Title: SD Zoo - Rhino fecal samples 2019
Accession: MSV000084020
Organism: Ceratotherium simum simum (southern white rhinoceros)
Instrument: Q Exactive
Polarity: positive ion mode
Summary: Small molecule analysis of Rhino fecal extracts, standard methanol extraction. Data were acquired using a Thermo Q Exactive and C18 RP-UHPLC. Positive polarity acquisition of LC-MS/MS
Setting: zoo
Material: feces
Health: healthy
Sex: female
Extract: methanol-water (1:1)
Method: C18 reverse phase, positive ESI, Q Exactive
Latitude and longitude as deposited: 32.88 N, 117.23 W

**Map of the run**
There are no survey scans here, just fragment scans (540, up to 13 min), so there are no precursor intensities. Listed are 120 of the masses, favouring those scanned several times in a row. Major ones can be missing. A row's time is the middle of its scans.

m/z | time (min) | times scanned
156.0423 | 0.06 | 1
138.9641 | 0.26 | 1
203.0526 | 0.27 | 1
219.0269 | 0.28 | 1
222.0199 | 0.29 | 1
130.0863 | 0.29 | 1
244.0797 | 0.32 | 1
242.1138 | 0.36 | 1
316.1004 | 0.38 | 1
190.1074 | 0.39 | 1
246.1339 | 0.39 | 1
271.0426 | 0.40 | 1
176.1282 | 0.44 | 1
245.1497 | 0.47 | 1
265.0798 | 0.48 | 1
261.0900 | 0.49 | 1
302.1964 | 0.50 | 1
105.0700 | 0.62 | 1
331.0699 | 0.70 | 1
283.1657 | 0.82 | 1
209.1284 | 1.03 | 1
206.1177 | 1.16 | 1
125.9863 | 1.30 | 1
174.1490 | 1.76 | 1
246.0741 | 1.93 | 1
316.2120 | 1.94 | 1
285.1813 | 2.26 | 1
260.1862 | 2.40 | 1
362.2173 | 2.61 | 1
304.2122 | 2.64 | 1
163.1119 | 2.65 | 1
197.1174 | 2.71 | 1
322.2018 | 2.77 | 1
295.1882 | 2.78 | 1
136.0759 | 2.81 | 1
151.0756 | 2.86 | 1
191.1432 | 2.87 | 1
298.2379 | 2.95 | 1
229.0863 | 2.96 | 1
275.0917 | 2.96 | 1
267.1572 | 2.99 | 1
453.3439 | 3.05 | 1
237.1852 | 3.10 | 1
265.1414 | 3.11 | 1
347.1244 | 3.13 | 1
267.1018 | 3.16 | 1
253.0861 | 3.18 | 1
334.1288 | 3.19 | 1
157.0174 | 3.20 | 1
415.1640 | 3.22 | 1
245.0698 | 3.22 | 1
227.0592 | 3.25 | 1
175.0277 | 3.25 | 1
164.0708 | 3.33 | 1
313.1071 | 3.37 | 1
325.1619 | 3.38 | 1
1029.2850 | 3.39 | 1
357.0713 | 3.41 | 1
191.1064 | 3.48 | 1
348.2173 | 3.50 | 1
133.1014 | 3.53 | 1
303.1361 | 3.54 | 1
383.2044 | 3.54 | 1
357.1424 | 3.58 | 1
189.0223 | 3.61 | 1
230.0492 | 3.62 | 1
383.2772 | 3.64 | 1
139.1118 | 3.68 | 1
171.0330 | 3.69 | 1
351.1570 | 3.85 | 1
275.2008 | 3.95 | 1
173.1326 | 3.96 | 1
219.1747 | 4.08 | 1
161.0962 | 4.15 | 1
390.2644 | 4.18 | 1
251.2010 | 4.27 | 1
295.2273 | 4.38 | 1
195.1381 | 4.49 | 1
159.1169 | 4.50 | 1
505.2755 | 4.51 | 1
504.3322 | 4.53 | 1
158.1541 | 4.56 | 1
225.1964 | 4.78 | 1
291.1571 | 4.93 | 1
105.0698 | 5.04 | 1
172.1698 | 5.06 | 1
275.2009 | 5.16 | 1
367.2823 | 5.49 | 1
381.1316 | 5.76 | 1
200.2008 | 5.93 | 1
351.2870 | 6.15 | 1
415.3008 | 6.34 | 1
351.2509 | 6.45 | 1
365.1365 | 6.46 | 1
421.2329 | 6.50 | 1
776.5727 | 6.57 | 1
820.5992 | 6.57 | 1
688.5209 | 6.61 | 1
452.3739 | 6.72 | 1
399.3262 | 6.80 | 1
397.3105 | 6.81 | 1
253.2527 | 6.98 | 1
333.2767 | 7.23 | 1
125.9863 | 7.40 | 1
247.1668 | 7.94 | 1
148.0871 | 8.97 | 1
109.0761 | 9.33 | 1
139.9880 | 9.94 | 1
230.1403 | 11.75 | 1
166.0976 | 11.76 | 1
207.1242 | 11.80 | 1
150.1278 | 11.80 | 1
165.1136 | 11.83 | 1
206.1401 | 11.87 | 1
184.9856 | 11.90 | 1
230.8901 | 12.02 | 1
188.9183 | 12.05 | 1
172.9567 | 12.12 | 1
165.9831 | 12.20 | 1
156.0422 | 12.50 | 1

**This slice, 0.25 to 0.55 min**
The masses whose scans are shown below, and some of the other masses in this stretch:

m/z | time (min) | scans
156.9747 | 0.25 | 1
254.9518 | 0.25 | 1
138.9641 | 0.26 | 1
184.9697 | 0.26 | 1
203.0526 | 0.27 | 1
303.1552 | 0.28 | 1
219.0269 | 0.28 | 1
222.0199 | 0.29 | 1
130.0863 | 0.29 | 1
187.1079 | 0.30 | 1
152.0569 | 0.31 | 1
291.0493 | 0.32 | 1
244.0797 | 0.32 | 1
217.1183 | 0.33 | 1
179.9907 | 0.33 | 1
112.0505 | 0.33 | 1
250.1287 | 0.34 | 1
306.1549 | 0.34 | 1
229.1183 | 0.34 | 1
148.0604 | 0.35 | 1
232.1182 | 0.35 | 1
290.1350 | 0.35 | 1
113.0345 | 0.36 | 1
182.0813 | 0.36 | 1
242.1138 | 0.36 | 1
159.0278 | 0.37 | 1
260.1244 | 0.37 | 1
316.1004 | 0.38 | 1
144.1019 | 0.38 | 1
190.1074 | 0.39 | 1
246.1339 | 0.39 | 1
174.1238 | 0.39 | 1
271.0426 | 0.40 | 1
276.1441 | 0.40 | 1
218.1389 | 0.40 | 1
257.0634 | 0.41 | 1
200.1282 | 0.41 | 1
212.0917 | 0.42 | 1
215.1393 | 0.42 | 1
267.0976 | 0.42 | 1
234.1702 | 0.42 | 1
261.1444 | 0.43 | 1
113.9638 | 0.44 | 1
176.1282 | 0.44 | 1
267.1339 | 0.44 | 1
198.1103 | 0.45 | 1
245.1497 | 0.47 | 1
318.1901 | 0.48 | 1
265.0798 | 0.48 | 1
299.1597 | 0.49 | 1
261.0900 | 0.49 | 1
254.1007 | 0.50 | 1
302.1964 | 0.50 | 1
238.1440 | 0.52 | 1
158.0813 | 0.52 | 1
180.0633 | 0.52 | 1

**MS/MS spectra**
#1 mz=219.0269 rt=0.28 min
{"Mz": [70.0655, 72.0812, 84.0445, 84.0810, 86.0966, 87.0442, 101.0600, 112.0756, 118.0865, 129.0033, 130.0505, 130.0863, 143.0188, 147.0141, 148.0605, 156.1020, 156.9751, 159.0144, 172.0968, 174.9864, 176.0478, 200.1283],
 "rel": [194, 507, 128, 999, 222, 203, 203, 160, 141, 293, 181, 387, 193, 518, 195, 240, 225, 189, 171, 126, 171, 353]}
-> Fragments with one fitting formula: 130.0505 C5H8NO3+, 84.0445 C4H6NO+, 70.0655 C4H8N+. Possible markers: 70.0655 (proline immonium).

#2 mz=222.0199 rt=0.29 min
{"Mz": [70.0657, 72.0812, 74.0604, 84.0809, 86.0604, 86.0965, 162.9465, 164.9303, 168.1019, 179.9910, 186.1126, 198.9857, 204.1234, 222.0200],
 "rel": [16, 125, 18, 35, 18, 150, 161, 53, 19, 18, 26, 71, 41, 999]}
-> Neutral losses: C3H9N to 162.9465. Fragments with one fitting formula: 86.0604 C4H8NO+, 74.0604 C3H8NO+. Candidate ion formulas, none certain: C5H13KNO4S+ 0.13.

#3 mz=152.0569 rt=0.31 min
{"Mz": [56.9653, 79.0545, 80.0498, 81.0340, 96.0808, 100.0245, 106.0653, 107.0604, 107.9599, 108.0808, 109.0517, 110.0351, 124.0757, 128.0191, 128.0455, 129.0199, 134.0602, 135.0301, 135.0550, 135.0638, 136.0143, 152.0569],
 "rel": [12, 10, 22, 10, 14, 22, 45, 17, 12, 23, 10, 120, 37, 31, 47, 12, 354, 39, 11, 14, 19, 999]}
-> The ion is C5H6N5O+.

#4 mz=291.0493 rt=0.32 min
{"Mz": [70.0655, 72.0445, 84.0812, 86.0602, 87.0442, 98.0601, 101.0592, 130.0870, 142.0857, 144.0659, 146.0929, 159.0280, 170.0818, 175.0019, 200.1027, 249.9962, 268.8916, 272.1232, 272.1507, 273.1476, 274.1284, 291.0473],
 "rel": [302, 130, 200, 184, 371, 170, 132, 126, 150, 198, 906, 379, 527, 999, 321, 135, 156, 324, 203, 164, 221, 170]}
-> [M+K]+ of C10H12N4O4; best candidate, uncertain: Deoxyinosine, O=c1[nH]cnc2c1ncn2C1CC(O)C(CO)O1.
Structure candidates for C10H12N4O4 [M+K]+, most likely first: Deoxyinosine, O=c1[nH]cnc2c1ncn2C1CC(O)C(CO)O1 0.67; not listed 0.33
Peak assignments: 291.0473 C10H12KN4O4+ (precursor); 170.0818 C8H12NO3+; 144.0659 C6H10NO3+; 142.0857 C7H12NO2+; 101.0592 C5H9O2+; 98.0601 C5H8NO+; 87.0442 C4H7O2+; 86.0602 C4H8NO+; 84.0812 C5H10N+; 72.0445 C3H6NO+; 70.0655 C4H8N+

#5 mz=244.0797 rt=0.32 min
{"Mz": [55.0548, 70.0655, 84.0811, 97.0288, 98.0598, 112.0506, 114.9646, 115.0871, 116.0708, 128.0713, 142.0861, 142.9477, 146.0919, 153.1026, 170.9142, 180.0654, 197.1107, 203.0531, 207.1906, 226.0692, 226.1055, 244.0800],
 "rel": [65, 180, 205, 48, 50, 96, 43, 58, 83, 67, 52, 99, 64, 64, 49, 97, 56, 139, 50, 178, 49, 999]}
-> Likely formula C8H15NO6 ([M+Na]+, ion C8H15NNaO6+). A better scan would help confirm this.
Peak assignments: 244.0800 C8H15NNaO6+ (precursor); 226.0692 C8H13NNaO5+ loss of H2O; 203.0531 C6H12NaO6+ loss of C2H3N; 142.0861 C7H12NO2+; 128.0713 C6H10NO2+; 116.0708 C5H10NO2+; 98.0598 C5H8NO+; 97.0288 C5H5O2+; 84.0811 C5H10N+; 70.0655 C4H8N+; 55.0548 C4H7+

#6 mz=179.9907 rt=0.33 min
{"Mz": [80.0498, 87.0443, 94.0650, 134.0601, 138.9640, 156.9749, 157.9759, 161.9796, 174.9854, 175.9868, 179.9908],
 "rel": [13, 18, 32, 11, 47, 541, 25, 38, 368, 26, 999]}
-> Reads as inorganic or metal-containing ion.

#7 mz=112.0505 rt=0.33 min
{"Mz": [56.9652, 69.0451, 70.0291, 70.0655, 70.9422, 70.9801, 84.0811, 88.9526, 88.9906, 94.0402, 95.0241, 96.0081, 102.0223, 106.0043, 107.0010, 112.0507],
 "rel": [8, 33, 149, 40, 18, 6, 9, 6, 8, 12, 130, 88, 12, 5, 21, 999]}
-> Likely Cytosine, N=c1ccnc(O)[nH]1 (C4H5N3O, [M+H]+).
Structure candidates for C4H5N3O [M+H]+, most likely first: Cytosine, N=c1ccnc(O)[nH]1 0.72; Isocytosine, Nc1nc(=O)cc[nH]1 0.04; not listed 0.24
Peak assignments: 112.0507 C4H6N3O+ (precursor); 95.0241 C4H3N2O+ loss of NH3; 94.0402 C4H4N3+ loss of H2O; 70.0291 C3H4NO+ loss of CH2N2; 69.0451 C3H5N2+ loss of HNCO

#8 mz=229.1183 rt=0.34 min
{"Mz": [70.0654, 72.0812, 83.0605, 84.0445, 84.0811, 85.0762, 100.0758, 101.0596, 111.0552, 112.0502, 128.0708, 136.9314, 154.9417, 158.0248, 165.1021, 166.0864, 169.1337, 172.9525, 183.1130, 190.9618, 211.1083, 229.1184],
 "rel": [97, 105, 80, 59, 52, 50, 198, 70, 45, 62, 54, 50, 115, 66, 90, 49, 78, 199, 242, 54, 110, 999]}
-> Ion formula probably C10H17N2O4+. Likely class: Carboxylic acids and derivatives.
Peak assignments: 229.1184 C10H17N2O4+ (precursor); 211.1083 C10H15N2O3+ loss of H2O; 183.1130 C9H15N2O2+ loss of CH2O2; 166.0864 C9H12NO2+ loss of CH5NO2; 165.1021 C9H13N2O+ loss of CH2O2 + H2O; 128.0708 C6H10NO2+; 111.0552 C5H7N2O+; 101.0596 C5H9O2+; 100.0758 C5H10NO+; 85.0762 C4H9N2+; 84.0811 C5H10N+; 84.0445 C4H6NO+; 83.0605 C4H7N2+; 72.0812 C4H10N+; 70.0654 C4H8N+

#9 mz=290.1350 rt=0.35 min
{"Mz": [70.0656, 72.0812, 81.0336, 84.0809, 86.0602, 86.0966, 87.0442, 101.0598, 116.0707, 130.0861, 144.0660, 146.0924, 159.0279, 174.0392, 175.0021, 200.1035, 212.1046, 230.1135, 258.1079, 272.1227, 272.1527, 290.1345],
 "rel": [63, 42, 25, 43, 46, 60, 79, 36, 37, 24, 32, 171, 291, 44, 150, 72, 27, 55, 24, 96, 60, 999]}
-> Ion formula probably C11H20N3O6+. This spectrum alone may not be enough to confirm it.
Peak assignments: 290.1345 C11H20N3O6+ (precursor); 258.1079 C10H16N3O5+ loss of CH4O; 230.1135 C9H16N3O4+ loss of C2H4O2; 200.1035 C8H14N3O3+ loss of C3H6O3; 174.0392 C6H8NO5+; 159.0279 C4H5N3O4+•; 146.0924 C5H12N3O2+; 144.0660 C6H10NO3+; 130.0861 C6H12NO2+; 116.0707 C5H10NO2+; 101.0598 C5H9O2+; 87.0442 C4H7O2+; 86.0966 C5H12N+; 86.0602 C4H8NO+; 84.0809 C5H10N+; 81.0336 C5H5O+; 72.0812 C4H10N+; 70.0656 C4H8N+

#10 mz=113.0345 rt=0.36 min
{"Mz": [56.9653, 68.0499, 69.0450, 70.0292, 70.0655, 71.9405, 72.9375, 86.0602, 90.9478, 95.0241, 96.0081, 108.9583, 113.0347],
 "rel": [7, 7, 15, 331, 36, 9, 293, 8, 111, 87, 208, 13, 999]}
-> Likely Uracil, O=c1cc[nH]c(=O)[nH]1 (C4H4N2O2, [M+H]+).
Structure candidates for C4H4N2O2 [M+H]+, most likely first: Uracil, O=c1cc[nH]c(=O)[nH]1 0.79; not listed 0.21
Peak assignments: 113.0347 C4H5N2O2+ (precursor); 96.0081 C4H2NO2+ loss of NH3; 95.0241 C4H3N2O+ loss of H2O; 70.0292 C3H4NO+ loss of HNCO; 69.0450 C3H5N2+ loss of CO2

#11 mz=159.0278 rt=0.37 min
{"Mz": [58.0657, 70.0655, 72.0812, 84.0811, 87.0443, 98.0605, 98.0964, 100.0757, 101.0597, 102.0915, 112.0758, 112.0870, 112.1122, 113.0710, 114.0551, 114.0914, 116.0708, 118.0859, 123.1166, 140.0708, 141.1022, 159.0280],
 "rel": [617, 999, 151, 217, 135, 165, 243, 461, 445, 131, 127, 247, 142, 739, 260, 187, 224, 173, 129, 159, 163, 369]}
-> The ion is C5H4N4NaO+. This ion alone may not settle the call.

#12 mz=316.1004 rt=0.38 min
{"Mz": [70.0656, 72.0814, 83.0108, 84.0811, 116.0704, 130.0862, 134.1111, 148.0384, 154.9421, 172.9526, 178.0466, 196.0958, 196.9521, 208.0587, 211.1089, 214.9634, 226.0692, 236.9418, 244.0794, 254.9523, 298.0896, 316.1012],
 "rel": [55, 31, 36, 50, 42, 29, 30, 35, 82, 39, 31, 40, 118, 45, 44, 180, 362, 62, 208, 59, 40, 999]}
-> [M+Na]+ of C11H19NO8; best candidate, uncertain: N-Acetylmuramic Acid, CC(=O)NC1C(O)OC(CO)C(O)C1OC(C)C(=O)O. Likely class: Organooxygen compounds.
Structure candidates for C11H19NO8 [M+Na]+, most likely first: N-Acetylmuramic Acid, CC(=O)NC1C(O)OC(CO)C(O)C1OC(C)C(=O)O 0.76; CC(=O)NC1C(O)OC(CO)C(O)C1OCCC(=O)O 0.04; CC(=O)NC(C=O)C(OCCC(=O)O)C(O)C(O)CO 0.03; not listed 0.17
Peak assignments: 316.1012 C11H19NNaO8+ (precursor); 298.0896 C11H17NNaO7+ loss of H2O; 244.0794 C8H15NNaO6+ loss of C3H4O2; 226.0692 C8H13NNaO5+ loss of C3H6O3; 208.0587 C8H11NNaO4+; 130.0862 C6H12NO2+; 116.0704 C5H10NO2+; 84.0811 C5H10N+; 83.0108 C2H4NaO2+; 72.0814 C4H10N+; 70.0656 C4H8N+

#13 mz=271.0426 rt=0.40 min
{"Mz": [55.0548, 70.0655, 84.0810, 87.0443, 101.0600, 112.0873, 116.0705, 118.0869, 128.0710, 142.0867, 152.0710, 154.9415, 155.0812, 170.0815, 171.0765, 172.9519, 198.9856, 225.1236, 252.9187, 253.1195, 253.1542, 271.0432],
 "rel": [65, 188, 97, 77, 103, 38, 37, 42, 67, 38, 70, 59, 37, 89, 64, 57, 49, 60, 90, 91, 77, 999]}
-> Fragments with one fitting formula: 101.0600 C5H9O2+, 87.0443 C4H7O2+, 70.0655 C4H8N+. Possible markers: 70.0655 (proline immonium).

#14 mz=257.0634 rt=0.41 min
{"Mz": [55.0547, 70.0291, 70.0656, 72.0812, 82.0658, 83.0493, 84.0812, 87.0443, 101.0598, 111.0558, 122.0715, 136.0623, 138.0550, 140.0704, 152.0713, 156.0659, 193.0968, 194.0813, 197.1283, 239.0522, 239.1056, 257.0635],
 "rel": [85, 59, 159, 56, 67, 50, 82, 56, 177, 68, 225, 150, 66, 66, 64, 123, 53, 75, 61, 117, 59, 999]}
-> Neutral losses: H2O to 239.0522. Fragments with one fitting formula: 152.0713 C8H10NO2+, 138.0550 C7H8NO2+, 122.0715 C6H8N3+, 111.0558 C5H7N2O+, 101.0598 C5H9O2+, 87.0443 C4H7O2+, 83.0493 C5H7O+, 70.0656 C4H8N+, 70.0291 C3H4NO+, 55.0547 C4H7+. Possible markers: 70.0656 (proline immonium). Candidate ion formulas, none certain: C7H9N6O5+ 0.15.

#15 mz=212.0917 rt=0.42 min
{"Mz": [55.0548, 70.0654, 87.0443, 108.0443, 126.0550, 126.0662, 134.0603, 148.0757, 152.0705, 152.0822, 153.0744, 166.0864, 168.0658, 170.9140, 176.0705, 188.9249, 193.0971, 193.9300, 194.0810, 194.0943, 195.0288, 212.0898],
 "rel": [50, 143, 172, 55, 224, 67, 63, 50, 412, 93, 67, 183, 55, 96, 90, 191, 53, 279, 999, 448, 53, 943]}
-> Neutral losses: H2O to 194.0810, CH2O2 to 166.0864, C2H4O2 to 152.0705. Fragments with one fitting formula: 168.0658 C8H10NO3+, 152.0822 C7H10N3O+, 152.0705 C8H10NO2+, 126.0550 C6H8NO2+, 108.0443 C6H6NO+, 87.0443 C4H7O2+, 70.0654 C4H8N+.

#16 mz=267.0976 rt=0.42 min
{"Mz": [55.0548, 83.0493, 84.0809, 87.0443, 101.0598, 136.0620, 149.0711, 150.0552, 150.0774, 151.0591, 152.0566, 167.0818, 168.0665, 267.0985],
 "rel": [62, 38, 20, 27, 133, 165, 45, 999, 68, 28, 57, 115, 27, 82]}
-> Fragments with one fitting formula: 167.0818 C8H11N2O2+, 150.0774 C6H8N5+, 136.0620 C5H6N5+, 101.0598 C5H9O2+. Possible markers: 136.0620 (protonated adenine). Candidate ion formulas, none certain: C12H15N2O5+ 0.25.

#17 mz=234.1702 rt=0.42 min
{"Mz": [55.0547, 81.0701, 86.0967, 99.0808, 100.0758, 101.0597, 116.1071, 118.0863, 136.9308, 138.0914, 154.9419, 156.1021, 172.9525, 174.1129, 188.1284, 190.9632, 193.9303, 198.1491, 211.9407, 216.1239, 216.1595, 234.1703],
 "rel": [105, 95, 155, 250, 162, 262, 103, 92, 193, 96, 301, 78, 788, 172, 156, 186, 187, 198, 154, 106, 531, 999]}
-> Likely formula C11H23NO4 ([M+H]+, ion C11H24NO4+).
Peak assignments: 234.1703 C11H24NO4+ (precursor); 216.1595 C11H22NO3+ loss of H2O; 198.1491 C11H20NO2+ loss of 2 H2O; 188.1284 C9H18NO3+ loss of C2H6O; 174.1129 C8H16NO3+ loss of C3H8O; 156.1021 C8H14NO2+; 138.0914 C8H12NO+; 118.0863 C5H12NO2+; 116.1071 C6H14NO+; 101.0597 C5H9O2+; 100.0758 C5H10NO+; 99.0808 C6H11O+; 86.0967 C5H12N+; 81.0701 C6H9+; 55.0547 C4H7+

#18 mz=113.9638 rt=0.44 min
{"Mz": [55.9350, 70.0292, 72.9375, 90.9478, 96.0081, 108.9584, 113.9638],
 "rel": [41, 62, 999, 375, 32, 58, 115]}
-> Reads as iron adduct ion (FeC2H4NO+).

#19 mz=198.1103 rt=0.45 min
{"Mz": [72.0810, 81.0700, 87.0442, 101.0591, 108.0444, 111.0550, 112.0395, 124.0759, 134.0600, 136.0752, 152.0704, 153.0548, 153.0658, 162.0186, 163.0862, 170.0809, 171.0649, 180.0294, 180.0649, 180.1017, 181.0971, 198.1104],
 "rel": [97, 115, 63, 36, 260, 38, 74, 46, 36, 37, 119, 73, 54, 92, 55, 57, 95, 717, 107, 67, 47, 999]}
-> The ion is C8H17NNaO3+. This ion alone may not settle the call.

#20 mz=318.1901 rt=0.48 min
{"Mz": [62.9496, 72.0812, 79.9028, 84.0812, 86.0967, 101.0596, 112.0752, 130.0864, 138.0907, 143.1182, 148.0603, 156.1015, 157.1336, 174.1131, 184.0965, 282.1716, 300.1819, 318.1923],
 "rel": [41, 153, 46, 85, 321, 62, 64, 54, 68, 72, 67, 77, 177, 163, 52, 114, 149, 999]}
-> Ion formula probably C15H28NO6+.
Peak assignments: 318.1923 C15H28NO6+ (precursor); 300.1819 C15H26NO5+ loss of H2O; 184.0965 C9H14NO3+; 174.1131 C8H16NO3+; 156.1015 C8H14NO2+; 148.0603 C5H10NO4+; 138.0907 C8H12NO+; 130.0864 C6H12NO2+; 112.0752 C6H10NO+; 101.0596 C5H9O2+; 86.0967 C5H12N+; 84.0812 C5H10N+; 72.0812 C4H10N+

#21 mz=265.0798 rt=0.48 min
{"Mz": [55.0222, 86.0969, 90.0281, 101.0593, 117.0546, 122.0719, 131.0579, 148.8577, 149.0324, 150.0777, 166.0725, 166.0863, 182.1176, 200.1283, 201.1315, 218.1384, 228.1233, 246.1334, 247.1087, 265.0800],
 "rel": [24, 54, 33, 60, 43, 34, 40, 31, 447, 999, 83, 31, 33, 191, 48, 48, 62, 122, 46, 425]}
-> The ion is C10H14N2NaO5+.

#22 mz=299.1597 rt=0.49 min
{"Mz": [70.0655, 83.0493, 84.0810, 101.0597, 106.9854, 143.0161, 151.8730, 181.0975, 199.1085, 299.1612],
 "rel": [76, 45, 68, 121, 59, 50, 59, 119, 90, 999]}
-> Ion formula probably C14H23N2O5+. A better scan would help confirm this.
Peak assignments: 299.1612 C14H23N2O5+ (precursor); 199.1085 C9H15N2O3+; 181.0975 C9H13N2O2+; 101.0597 C5H9O2+; 84.0810 C5H10N+; 83.0493 C5H7O+; 70.0655 C4H8N+

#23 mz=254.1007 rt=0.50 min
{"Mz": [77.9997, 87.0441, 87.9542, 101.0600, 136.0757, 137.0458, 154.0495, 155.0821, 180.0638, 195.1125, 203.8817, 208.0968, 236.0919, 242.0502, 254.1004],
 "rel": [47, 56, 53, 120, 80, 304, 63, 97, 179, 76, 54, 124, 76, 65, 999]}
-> Fragments with one fitting formula: 137.0458 C5H5N4O+, 136.0757 C8H10NO+, 101.0600 C5H9O2+, 87.0441 C4H7O2+. Possible markers: 136.0757 (tyrosine immonium).

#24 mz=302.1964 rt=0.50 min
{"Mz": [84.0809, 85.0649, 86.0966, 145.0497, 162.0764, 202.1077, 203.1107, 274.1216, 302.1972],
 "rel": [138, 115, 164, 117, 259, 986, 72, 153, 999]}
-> Likely CC1(C)CC(O)CC(C)(C)N1CCOC(=O)CCC(=O)O (C15H27NO5, [M+H]+).
Structure candidates for C15H27NO5 [M+H]+, most likely first: CC1(C)CC(O)CC(C)(C)N1CCOC(=O)CCC(=O)O 0.71; not listed 0.29
Peak assignments: 302.1972 C15H28NO5+ (precursor); 202.1077 C9H16NO4+; 162.0764 C6H12NO4+; 145.0497 C6H9O4+ from *CCOC(=O)CCC(=O)O; 86.0966 C5H12N+; 85.0649 C5H9O+; 84.0809 C5H10N+ tetrahydropyridinium (piperidine type)

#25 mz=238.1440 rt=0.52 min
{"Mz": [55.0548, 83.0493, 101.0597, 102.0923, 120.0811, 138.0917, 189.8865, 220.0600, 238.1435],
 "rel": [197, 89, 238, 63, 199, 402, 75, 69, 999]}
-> Likely formula C13H19NO3 ([M+H]+, ion C13H20NO3+).
Structure candidates for C13H19NO3 [M+H]+, most likely first: 7-Angelylretronecine, CC=C(C)C(=O)OC1CCN2CC=C(CO)C12 0.38; CC=C(C)C(=O)OCC1=CCN2CCC(O)C12 0.07; CC=C(C)C(=O)OCC1=CCN2CC(O)CC12 0.06; CC=C(C)C(=O)OC1CC2C(CO)=CCN2C1 0.05; not listed 0.44
Peak assignments: 238.1435 C13H20NO3+ (precursor); 138.0917 C8H12NO+; 120.0811 C8H10N+; 102.0923 C5H12NO+; 101.0597 C5H9O2+; 83.0493 C5H7O+; 55.0548 C4H7+

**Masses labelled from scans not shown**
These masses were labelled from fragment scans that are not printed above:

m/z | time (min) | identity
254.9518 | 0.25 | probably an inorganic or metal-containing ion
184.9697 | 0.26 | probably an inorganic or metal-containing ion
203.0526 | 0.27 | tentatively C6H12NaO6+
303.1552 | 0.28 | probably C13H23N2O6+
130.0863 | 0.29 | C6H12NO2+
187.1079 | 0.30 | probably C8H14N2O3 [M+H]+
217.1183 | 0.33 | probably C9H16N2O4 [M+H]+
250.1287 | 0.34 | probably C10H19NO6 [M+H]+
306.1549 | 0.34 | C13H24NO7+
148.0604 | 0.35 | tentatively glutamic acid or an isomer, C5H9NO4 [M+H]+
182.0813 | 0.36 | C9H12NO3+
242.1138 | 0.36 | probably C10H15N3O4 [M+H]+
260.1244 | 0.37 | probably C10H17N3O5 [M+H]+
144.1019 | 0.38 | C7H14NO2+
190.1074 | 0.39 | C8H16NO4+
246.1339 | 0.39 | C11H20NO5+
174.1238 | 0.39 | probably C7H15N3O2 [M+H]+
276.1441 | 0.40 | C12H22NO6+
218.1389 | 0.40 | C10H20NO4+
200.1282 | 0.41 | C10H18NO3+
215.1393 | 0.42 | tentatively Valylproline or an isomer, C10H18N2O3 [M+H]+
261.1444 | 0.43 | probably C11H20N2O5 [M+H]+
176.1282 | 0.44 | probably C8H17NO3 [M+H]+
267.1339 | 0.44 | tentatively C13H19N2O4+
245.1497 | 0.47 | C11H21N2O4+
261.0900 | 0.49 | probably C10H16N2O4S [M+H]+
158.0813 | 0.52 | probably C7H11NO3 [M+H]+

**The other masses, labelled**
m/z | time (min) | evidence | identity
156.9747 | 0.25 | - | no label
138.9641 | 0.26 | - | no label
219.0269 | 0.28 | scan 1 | no label
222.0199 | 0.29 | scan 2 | no label
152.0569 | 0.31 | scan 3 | probably C5H6N5O+
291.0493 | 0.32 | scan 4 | tentatively Deoxyinosine, C10H12N4O4 [M+K]+
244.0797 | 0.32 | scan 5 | probably C8H15NO6 [M+Na]+
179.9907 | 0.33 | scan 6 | probably an inorganic or metal-containing ion
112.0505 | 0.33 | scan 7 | likely Cytosine, C4H5N3O [M+H]+
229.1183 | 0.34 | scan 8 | tentatively C10H17N2O4+
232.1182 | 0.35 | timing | probably [M+H-H2O]+ of the molecule that gives 250.1287 (C10H19NO6)
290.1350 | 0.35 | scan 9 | tentatively C11H20N3O6+
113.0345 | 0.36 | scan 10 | likely Uracil, C4H4N2O2 [M+H]+
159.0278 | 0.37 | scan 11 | probably C5H4N4NaO+
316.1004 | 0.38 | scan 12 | tentatively N-Acetylmuramic Acid, C11H19NO8 [M+Na]+
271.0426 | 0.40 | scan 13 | no label
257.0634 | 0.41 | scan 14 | no label
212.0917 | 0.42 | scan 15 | no label
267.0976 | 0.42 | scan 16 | no label
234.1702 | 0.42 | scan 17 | probably C11H23NO4 [M+H]+
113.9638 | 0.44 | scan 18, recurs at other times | probably an iron adduct ion (perhaps background, or a peak's tail)
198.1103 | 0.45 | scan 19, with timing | probably [M+Na]+ of the molecule that gives 176.1282 (C8H17NO3)
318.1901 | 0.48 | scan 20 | tentatively C15H28NO6+
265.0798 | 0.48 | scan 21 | probably C10H14N2NaO5+
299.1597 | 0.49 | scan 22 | tentatively C14H23N2O5+
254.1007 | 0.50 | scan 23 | no label
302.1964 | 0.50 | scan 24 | likely CC1(C)CC(O)CC(C)(C)N1CCOC(=O)CCC(=O)O, C15H27NO5 [M+H]+, usually a lab contaminant
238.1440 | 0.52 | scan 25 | probably C13H19NO3 [M+H]+
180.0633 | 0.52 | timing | probably [M+Na]+ of the molecule that gives 158.0813 (C7H11NO3)

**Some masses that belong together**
- At 0.34 min, 2 masses probably come from one molecule, C10H19NO6: 250.1287 [M+H]+ and 232.1182 [M+H-H2O]+.
- At 0.44 min, 2 masses probably come from one molecule, C8H17NO3: 176.1282 [M+H]+ and 198.1103 [M+Na]+.
- At 0.52 min, 2 masses probably come from one molecule, C7H11NO3: 158.0813 [M+H]+ and 180.0633 [M+Na]+.